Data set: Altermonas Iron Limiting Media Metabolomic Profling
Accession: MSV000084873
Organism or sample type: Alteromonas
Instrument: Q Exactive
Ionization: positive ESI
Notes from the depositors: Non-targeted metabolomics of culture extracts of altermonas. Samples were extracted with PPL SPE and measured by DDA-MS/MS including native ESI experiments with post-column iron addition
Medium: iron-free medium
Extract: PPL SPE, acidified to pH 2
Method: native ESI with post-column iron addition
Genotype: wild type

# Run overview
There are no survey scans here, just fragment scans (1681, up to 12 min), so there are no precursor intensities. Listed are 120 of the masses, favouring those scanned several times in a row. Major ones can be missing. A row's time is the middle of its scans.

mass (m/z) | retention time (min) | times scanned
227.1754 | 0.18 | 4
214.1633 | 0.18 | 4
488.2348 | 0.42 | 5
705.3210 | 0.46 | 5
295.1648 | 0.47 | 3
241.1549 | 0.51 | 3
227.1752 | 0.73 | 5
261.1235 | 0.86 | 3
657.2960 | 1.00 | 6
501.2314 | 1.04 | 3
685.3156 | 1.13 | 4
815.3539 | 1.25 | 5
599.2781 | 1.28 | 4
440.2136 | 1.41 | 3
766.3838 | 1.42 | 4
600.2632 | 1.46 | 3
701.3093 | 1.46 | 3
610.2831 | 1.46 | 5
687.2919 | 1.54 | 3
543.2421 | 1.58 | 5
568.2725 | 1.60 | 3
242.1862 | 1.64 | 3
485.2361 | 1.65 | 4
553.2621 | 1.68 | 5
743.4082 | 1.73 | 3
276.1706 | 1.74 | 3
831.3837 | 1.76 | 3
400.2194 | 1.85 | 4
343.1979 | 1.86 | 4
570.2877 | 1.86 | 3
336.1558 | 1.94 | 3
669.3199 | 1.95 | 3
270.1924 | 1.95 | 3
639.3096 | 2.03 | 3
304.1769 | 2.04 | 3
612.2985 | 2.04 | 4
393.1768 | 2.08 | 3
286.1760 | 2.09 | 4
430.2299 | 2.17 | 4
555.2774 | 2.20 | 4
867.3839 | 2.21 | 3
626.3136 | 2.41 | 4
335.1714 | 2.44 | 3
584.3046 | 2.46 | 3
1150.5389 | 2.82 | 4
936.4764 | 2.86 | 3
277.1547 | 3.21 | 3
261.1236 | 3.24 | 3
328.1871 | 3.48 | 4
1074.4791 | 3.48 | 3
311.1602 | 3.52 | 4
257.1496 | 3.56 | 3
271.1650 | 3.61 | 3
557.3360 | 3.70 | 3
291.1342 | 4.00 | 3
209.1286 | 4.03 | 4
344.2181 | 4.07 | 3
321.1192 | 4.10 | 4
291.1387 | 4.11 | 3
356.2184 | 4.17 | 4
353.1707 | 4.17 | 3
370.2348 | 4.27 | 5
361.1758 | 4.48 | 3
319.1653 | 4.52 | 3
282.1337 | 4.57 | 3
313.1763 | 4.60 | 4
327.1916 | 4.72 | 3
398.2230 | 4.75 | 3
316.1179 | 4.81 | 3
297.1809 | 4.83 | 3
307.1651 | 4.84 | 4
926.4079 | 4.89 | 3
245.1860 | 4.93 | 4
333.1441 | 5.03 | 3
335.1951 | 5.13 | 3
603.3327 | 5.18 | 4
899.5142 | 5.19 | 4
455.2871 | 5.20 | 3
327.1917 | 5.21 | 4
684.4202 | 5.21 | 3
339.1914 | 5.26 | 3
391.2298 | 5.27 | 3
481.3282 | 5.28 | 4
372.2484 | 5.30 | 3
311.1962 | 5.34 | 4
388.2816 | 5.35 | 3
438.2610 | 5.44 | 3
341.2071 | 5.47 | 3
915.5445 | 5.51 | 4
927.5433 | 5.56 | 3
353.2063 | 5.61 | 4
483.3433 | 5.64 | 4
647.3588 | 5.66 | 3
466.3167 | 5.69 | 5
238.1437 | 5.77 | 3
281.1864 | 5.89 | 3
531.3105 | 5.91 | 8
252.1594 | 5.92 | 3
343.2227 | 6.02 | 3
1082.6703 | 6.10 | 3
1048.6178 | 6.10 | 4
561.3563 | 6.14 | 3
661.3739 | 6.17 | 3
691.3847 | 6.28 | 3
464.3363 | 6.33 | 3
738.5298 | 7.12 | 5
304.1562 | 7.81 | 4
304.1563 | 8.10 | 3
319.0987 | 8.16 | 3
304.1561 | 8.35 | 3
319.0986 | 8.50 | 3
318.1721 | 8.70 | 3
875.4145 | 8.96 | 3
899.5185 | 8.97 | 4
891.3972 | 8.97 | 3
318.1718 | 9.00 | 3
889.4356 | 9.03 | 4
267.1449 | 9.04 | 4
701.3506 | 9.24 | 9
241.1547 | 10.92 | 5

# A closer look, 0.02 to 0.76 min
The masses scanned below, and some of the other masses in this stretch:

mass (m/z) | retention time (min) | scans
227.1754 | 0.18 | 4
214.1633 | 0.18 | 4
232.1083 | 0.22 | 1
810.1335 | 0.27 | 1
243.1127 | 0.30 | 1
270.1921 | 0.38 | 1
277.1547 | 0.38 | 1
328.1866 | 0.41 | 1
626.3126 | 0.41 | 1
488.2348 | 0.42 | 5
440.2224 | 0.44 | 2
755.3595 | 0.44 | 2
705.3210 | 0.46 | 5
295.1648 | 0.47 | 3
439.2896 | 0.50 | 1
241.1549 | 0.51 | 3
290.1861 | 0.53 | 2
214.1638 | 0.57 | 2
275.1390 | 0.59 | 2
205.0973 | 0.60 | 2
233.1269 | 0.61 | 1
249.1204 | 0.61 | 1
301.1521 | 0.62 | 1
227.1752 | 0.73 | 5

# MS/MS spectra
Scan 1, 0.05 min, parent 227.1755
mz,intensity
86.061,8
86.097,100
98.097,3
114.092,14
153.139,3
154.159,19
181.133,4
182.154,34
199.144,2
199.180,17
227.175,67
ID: Mass differences fit CO to 199.180, CH3NO to 182.154. Peaks explained: 182.154 C11H20NO+, 86.097 C5H12N+. [M+H]+ of C12H22N2O2; a weak lead is Cyclo(L-leucyl-leucyl), CC(C)CC1NC(=O)C(CC(C)C)NC1=O or something close to it. Confidence 0.52.
Structure candidates for C12H22N2O2 [M+H]+, most likely first: Cyclo(L-leucyl-leucyl), CC(C)CC1NC(=O)C(CC(C)C)NC1=O 49%; Cyclo-(Leu-Ile), CCC(C)C1N=C(O)C(CC(C)C)N=C1O 4%; none of these 47%

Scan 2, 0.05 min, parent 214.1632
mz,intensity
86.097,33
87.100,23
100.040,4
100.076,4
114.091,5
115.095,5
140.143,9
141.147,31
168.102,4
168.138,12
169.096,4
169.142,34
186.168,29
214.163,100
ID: Mass differences fit CO to 186.168, CH3NO to 169.142. Small ions: 140.143 C9H18N+, 86.097 C5H12N+.

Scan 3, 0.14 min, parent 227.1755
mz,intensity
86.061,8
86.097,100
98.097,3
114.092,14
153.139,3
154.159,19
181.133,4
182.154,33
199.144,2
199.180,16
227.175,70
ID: Mass differences fit CO to 199.180, CH3NO to 182.154. Assigned ions: 182.154 C11H20NO+, 86.097 C5H12N+. [M+H]+ of C12H22N2O2; a weak lead is Cyclo(L-leucyl-leucyl), CC(C)CC1NC(=O)C(CC(C)C)NC1=O or something close to it. Confidence 0.52. Class: Carboxylic acids and derivatives.
Structure candidates for C12H22N2O2 [M+H]+, most likely first: Cyclo(L-leucyl-leucyl), CC(C)CC1NC(=O)C(CC(C)C)NC1=O 49%; Cyclo-(Leu-Ile), CCC(C)C1N=C(O)C(CC(C)C)N=C1O 4%; none of these 47%

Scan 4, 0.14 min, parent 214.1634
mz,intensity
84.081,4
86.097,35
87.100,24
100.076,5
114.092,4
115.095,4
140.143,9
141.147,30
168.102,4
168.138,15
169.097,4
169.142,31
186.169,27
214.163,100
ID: Mass differences fit CO to 186.169, CH3NO to 169.142. Small ions: 140.143 C9H18N+, 86.097 C5H12N+, 84.081 C5H10N+.

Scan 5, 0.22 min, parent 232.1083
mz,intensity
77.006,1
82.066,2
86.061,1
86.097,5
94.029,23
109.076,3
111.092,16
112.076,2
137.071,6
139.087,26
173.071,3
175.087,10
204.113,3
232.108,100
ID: Assigned product ions: 139.087 C7H11N2O+, 94.029 C5H4NO+. Ion formula C12H14N3O2+; adduct and structure open. Confidence 0.98.

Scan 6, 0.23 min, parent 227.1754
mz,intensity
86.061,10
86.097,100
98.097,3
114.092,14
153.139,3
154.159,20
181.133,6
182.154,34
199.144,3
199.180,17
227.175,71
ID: Mass differences fit CO to 199.180, CH3NO to 182.154. Fragments: 182.154 C11H20NO+, 86.097 C5H12N+. [M+H]+ of C12H22N2O2; a weak lead is Cyclo(L-leucyl-leucyl), CC(C)CC1NC(=O)C(CC(C)C)NC1=O or something close to it. Confidence 0.52.
Structure candidates for C12H22N2O2 [M+H]+, most likely first: Cyclo(L-leucyl-leucyl), CC(C)CC1NC(=O)C(CC(C)C)NC1=O 49%; Cyclo-(Leu-Ile), CCC(C)C1N=C(O)C(CC(C)C)N=C1O 4%; none of these 47%

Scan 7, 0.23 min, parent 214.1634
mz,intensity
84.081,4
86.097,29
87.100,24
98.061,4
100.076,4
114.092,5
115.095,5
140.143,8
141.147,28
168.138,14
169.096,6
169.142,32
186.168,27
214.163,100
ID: Mass differences fit CO to 186.168, CH3NO to 169.142. Small ions: 140.143 C9H18N+, 86.097 C5H12N+, 84.081 C5H10N+.

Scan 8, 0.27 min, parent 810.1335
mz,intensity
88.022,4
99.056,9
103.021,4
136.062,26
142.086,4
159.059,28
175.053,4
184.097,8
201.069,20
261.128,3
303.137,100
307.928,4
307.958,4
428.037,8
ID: Diagnostic: 136.062 protonated adenine. C23H38N7O17P3S, [M+H]+: Acetyl-CoA or an isomer (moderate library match). OP(=O)(OCC(C)(C)C(O)C(O)=NCCC(O)=NCCSC(C)=O)OP(=O)(O)OCC1OC(n2cnc3c(N)ncnc32)C(O)C1OP(=O)(O)O

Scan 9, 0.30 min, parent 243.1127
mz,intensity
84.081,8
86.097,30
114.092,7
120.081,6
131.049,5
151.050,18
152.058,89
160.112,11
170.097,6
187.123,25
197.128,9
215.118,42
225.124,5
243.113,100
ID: Assigned product ions: 215.118 C13H15N2O+, 187.123 C12H15N2+. Ion formula C14H15N2O2+; adduct and structure open. Confidence 1.00.

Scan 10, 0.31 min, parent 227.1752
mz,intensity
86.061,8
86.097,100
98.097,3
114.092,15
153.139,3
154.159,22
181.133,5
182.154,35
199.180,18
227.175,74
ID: Mass differences fit CO to 199.180, CH3NO to 182.154. [M+H]+ of C12H22N2O2; a weak lead is Cyclo(L-leucyl-leucyl), CC(C)CC1NC(=O)C(CC(C)C)NC1=O or something close to it. Confidence 0.52.
Structure candidates for C12H22N2O2 [M+H]+, most likely first: Cyclo(L-leucyl-leucyl), CC(C)CC1NC(=O)C(CC(C)C)NC1=O 49%; Cyclo-(Leu-Ile), CCC(C)C1N=C(O)C(CC(C)C)N=C1O 4%; none of these 47%

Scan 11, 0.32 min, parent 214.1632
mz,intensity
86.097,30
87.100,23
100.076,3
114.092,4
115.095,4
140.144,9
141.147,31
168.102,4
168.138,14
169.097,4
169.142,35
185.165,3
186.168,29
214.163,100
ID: Mass differences fit CO to 186.168, CH3NO to 169.142. Small ions: 140.144 C9H18N+, 86.097 C5H12N+.

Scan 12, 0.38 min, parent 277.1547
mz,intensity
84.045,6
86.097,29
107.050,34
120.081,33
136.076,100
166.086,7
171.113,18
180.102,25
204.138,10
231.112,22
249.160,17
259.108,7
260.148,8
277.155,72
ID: Assigned product ions: 136.076 C8H10NO+, 107.050 C7H7O+. Ion formula C15H21N2O3+; adduct and structure open. Confidence 1.00. Class: Carboxylic acids and derivatives.
Structure candidates, most likely first: Cyclo(Tyr-Leu), CC(C)CC1NC(=O)C(Cc2ccc(O)cc2)NC1=O as [M+H]+ 11%; CCC(C)C1NC(=O)C(Cc2ccc(O)cc2)NC1=O as [M+H]+ 11%; H-Leu-Tyr-OH, CC(C)CC(N)C(=O)NC(Cc1ccc(O)cc1)C(=O)O as [M+H-H2O]+ 3%; none of these 75%

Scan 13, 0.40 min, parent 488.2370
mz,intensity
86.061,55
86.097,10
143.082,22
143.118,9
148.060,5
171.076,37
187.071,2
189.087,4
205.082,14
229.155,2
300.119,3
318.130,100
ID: Fragments: 318.130 C12H20N3O7+, 171.076 C7H11N2O3+, 143.082 C6H11N2O2+, 86.061 C4H8NO+. [M+H]+ of C20H33N5O9; a weak lead is CC(C)CC(NC(=O)CN)C(=O)N1CC(O)CC1C(=O)NCC(=O)NC(CCC(=O)O)C(=O)O or something close to it. Confidence 0.52. Class: Carboxylic acids and derivatives.
Structure candidates for C20H33N5O9 [M+H]+, most likely first: CC(C)CC(NC(=O)CN)C(=O)N1CC(O)CC1C(=O)NCC(=O)NC(CCC(=O)O)C(=O)O 41%; CCC(C)C(NC(=O)CN)C(=O)N1CC(O)CC1C(=O)NCC(=O)NC(CCC(=O)O)C(=O)O (in silico) 4%; none of these 55%

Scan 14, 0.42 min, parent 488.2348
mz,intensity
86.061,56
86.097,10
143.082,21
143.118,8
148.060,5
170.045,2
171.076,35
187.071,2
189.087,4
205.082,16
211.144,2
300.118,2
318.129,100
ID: Fragment formulas: 318.129 C12H20N3O7+, 86.061 C4H8NO+. [M+H]+ of C20H33N5O9; a weak lead is CC(C)CC(NC(=O)CN)C(=O)N1CC(O)CC1C(=O)NCC(=O)NC(CCC(=O)O)C(=O)O or something close to it. Confidence 0.52. Class: Carboxylic acids and derivatives.
Structure candidates for C20H33N5O9 [M+H]+, most likely first: CC(C)CC(NC(=O)CN)C(=O)N1CC(O)CC1C(=O)NCC(=O)NC(CCC(=O)O)C(=O)O 41%; CCC(C)C(NC(=O)CN)C(=O)N1CC(O)CC1C(=O)NCC(=O)NC(CCC(=O)O)C(=O)O (in silico) 4%; none of these 55%

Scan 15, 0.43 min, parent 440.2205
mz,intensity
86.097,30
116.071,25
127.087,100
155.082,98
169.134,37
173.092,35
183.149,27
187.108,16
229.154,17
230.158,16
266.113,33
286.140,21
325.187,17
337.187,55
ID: Small ions: 173.092 C7H13N2O3+, 127.087 C6H11N2O+, 116.071 C5H10NO2+, 86.097 C5H12N+. Candidate ion formulas, none certain: C21H34N3O5S+, score 0.11.

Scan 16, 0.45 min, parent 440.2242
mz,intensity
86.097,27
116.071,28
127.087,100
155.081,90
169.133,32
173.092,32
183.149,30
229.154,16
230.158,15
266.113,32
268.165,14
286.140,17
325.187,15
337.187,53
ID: Small ions: 173.092 C7H13N2O3+, 127.087 C6H11N2O+, 116.071 C5H10NO2+, 86.097 C5H12N+.

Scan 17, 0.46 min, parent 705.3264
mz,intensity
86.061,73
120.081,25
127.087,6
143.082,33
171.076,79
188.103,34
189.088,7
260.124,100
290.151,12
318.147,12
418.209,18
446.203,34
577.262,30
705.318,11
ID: Small ions: 171.076 C7H11N2O3+, 127.087 C6H11N2O+, 120.081 C8H10N+, 86.061 C4H8NO+.

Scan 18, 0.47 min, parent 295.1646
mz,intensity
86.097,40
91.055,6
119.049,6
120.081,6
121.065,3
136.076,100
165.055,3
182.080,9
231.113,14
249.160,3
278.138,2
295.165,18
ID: Peaks explained: 231.113 C13H15N2O2+, 182.080 C9H12NO3+, 136.076 C8H10NO+, 119.049 C8H7O+, 91.055 C7H7+, 86.097 C5H12N+. Likely Ile-Tyr, CCC(C)C(N)C(=O)NC(Cc1ccc(O)cc1)C(=O)O or a close isomer (C15H22N2O4, [M+H]+). Confidence 0.75. Class: Carboxylic acids and derivatives.

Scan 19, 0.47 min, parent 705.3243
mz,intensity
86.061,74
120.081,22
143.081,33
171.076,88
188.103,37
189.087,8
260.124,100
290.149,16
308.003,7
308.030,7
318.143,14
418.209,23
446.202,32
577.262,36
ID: Ion C31H45N8O11+, likely [M+H]+ of C31H44N8O11; structure open. A better scan would help confirm this. Confidence 0.71.

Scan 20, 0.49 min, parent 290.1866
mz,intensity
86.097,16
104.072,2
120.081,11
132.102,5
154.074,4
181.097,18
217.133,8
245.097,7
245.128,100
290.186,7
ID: Mass differences fit C2H7N to 245.128. Candidate ion formulas, none certain: C16H24N3O2+, score 0.80. Top candidate: [M+H]+ of C16H23N3O2. If C16H24N3O2+: peaks explained: 245.128 C14H17N2O2+, 181.097 C9H13N2O2+, 120.081 C8H10N+, 86.097 C5H12N+.

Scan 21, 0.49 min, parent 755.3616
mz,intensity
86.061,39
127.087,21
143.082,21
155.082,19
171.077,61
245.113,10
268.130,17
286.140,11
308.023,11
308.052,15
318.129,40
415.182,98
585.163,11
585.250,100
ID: Small ions: 171.077 C7H11N2O3+, 143.082 C6H11N2O2+, 86.061 C4H8NO+.

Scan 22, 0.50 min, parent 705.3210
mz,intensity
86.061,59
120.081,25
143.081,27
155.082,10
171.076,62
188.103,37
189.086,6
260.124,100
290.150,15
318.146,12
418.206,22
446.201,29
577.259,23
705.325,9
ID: Ion C31H45N8O11+, likely [M+H]+ of C31H44N8O11; structure open. A better scan would help confirm this. Confidence 0.85.

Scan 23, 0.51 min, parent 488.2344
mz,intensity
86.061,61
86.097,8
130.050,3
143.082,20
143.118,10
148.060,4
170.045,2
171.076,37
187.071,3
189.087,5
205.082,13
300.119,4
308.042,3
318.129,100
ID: Peaks explained: 318.129 C12H20N3O7+, 205.082 C7H13N2O5+, 171.076 C7H11N2O3+, 143.118 C7H15N2O+, 143.082 C6H11N2O2+, 86.061 C4H8NO+. [M+H]+ of C20H33N5O9; a weak lead is CC(C)CC(NC(=O)CN)C(=O)N1CC(O)CC1C(=O)NCC(=O)NC(CCC(=O)O)C(=O)O or something close to it. Confidence 0.52.
Structure candidates for C20H33N5O9 [M+H]+, most likely first: CC(C)CC(NC(=O)CN)C(=O)N1CC(O)CC1C(=O)NCC(=O)NC(CCC(=O)O)C(=O)O 41%; CCC(C)C(NC(=O)CN)C(=O)N1CC(O)CC1C(=O)NCC(=O)NC(CCC(=O)O)C(=O)O (in silico) 4%; none of these 55%

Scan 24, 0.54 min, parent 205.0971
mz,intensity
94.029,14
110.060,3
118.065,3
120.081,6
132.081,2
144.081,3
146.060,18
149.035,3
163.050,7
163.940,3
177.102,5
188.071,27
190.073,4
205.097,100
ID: Assigned ions: 188.071 C11H10NO2+, 163.050 C8H7N2O2+, 146.060 C9H8NO+, 94.029 C5H4NO+. Ion C11H13N2O2+, likely [M+H]+ of C11H12N2O2; structure open. Confidence 0.84.

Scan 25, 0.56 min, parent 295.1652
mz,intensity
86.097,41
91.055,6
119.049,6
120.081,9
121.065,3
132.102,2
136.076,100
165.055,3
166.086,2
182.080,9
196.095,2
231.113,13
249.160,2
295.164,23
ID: Assigned product ions: 136.076 C8H10NO+, 86.097 C5H12N+. Likely Ile-Tyr, CCC(C)C(N)C(=O)NC(Cc1ccc(O)cc1)C(=O)O or a close isomer (C15H22N2O4, [M+H]+). Confidence 0.75.

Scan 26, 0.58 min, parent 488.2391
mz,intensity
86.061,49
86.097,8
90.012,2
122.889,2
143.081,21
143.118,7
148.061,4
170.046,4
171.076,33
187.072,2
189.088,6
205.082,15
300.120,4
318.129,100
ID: Small ions: 171.076 C7H11N2O3+, 143.118 C7H15N2O+, 143.081 C6H11N2O2+, 86.097 C5H12N+, 86.061 C4H8NO+. Candidate ion formulas, none certain: C25H34N3O7+, score 0.21.

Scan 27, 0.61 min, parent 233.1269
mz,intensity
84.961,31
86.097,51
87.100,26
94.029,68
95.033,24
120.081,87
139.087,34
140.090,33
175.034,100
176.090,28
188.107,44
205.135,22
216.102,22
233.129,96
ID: Ion formula probably C13H17N2O2+. Possibly formed in the source. Confidence 0.88.

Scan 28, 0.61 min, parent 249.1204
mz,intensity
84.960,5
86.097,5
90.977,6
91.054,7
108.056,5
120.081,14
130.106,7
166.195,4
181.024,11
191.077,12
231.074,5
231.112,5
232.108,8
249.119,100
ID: Ion formula C11H18N2NaO3+; adduct and structure open. Another ion of the same compound would help confirm this.

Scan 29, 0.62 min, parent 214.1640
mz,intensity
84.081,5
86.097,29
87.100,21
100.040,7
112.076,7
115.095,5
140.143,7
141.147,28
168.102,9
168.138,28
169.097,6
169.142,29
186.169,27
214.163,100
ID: Mass differences fit CO to 186.169, CH3NO to 169.142. Small ions: 140.143 C9H18N+, 86.097 C5H12N+, 84.081 C5H10N+.

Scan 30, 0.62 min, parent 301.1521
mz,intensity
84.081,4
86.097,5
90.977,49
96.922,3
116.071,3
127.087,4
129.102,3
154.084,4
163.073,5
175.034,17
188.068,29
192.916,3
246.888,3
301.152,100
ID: Small ions: 129.102 C6H13N2O+, 127.087 C6H11N2O+, 116.071 C5H10NO2+, 86.097 C5H12N+, 84.081 C5H10N+.

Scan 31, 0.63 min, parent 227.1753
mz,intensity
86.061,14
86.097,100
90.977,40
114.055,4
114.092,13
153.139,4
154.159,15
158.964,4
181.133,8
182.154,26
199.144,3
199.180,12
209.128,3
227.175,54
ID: Mass differences fit CO to 199.180, CH3NO to 182.154. Fragments: 182.154 C11H20NO+, 86.097 C5H12N+. Ion C12H23N2O2+, likely [M+H]+ of C12H22N2O2; structure open. Confidence 0.77. Class: Carboxylic acids and derivatives.
Structure candidates for C12H22N2O2 [M+H]+, most likely first: Cyclo(L-leucyl-leucyl), CC(C)CC1NC(=O)C(CC(C)C)NC1=O 42%; Cyclo-(Leu-Ile), CCC(C)C1N=C(O)C(CC(C)C)N=C1O 10%; cyclo(L-isoleucyl-isoleucyl), CCC(C)C1NC(=O)C(C(C)CC)NC1=O 6%; none of these 42%

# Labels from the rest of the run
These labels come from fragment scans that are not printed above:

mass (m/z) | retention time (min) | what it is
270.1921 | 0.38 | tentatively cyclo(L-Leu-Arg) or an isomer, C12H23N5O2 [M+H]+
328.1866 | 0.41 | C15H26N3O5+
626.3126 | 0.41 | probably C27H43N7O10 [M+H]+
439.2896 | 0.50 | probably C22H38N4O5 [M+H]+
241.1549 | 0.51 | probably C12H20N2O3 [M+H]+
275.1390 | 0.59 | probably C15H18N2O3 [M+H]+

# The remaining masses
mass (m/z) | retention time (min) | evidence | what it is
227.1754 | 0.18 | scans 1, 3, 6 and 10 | tentatively Cyclo(L-leucyl-leucyl) or an isomer, C12H22N2O2 [M+H]+
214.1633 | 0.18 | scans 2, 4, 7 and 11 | unknown
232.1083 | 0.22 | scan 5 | C12H14N3O2+
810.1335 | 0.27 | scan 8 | tentatively Acetyl-CoA or an isomer, C23H38N7O17P3S [M+H]+
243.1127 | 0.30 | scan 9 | C14H15N2O2+
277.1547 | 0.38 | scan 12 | C15H21N2O3+
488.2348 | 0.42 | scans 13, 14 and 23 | tentatively CC(C)CC(NC(=O)CN)C(=O)N1CC(O)CC1C(=O)NCC(=O)NC(CCC(=O)O)C(=O)O or an isomer, C20H33N5O9 [M+H]+
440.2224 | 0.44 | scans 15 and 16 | unknown
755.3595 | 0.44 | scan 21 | unknown
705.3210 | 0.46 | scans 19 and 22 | probably C31H44N8O11 [M+H]+
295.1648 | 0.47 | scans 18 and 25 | likely Ile-Tyr or an isomer, C15H22N2O4 [M+H]+
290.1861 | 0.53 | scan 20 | unknown
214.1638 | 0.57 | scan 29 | unknown
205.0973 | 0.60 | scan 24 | probably C11H12N2O2 [M+H]+
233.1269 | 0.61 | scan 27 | tentatively C13H17N2O2+
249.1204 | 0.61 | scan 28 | probably C11H18N2NaO3+
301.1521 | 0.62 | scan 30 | unknown
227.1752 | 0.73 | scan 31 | probably C12H22N2O2 [M+H]+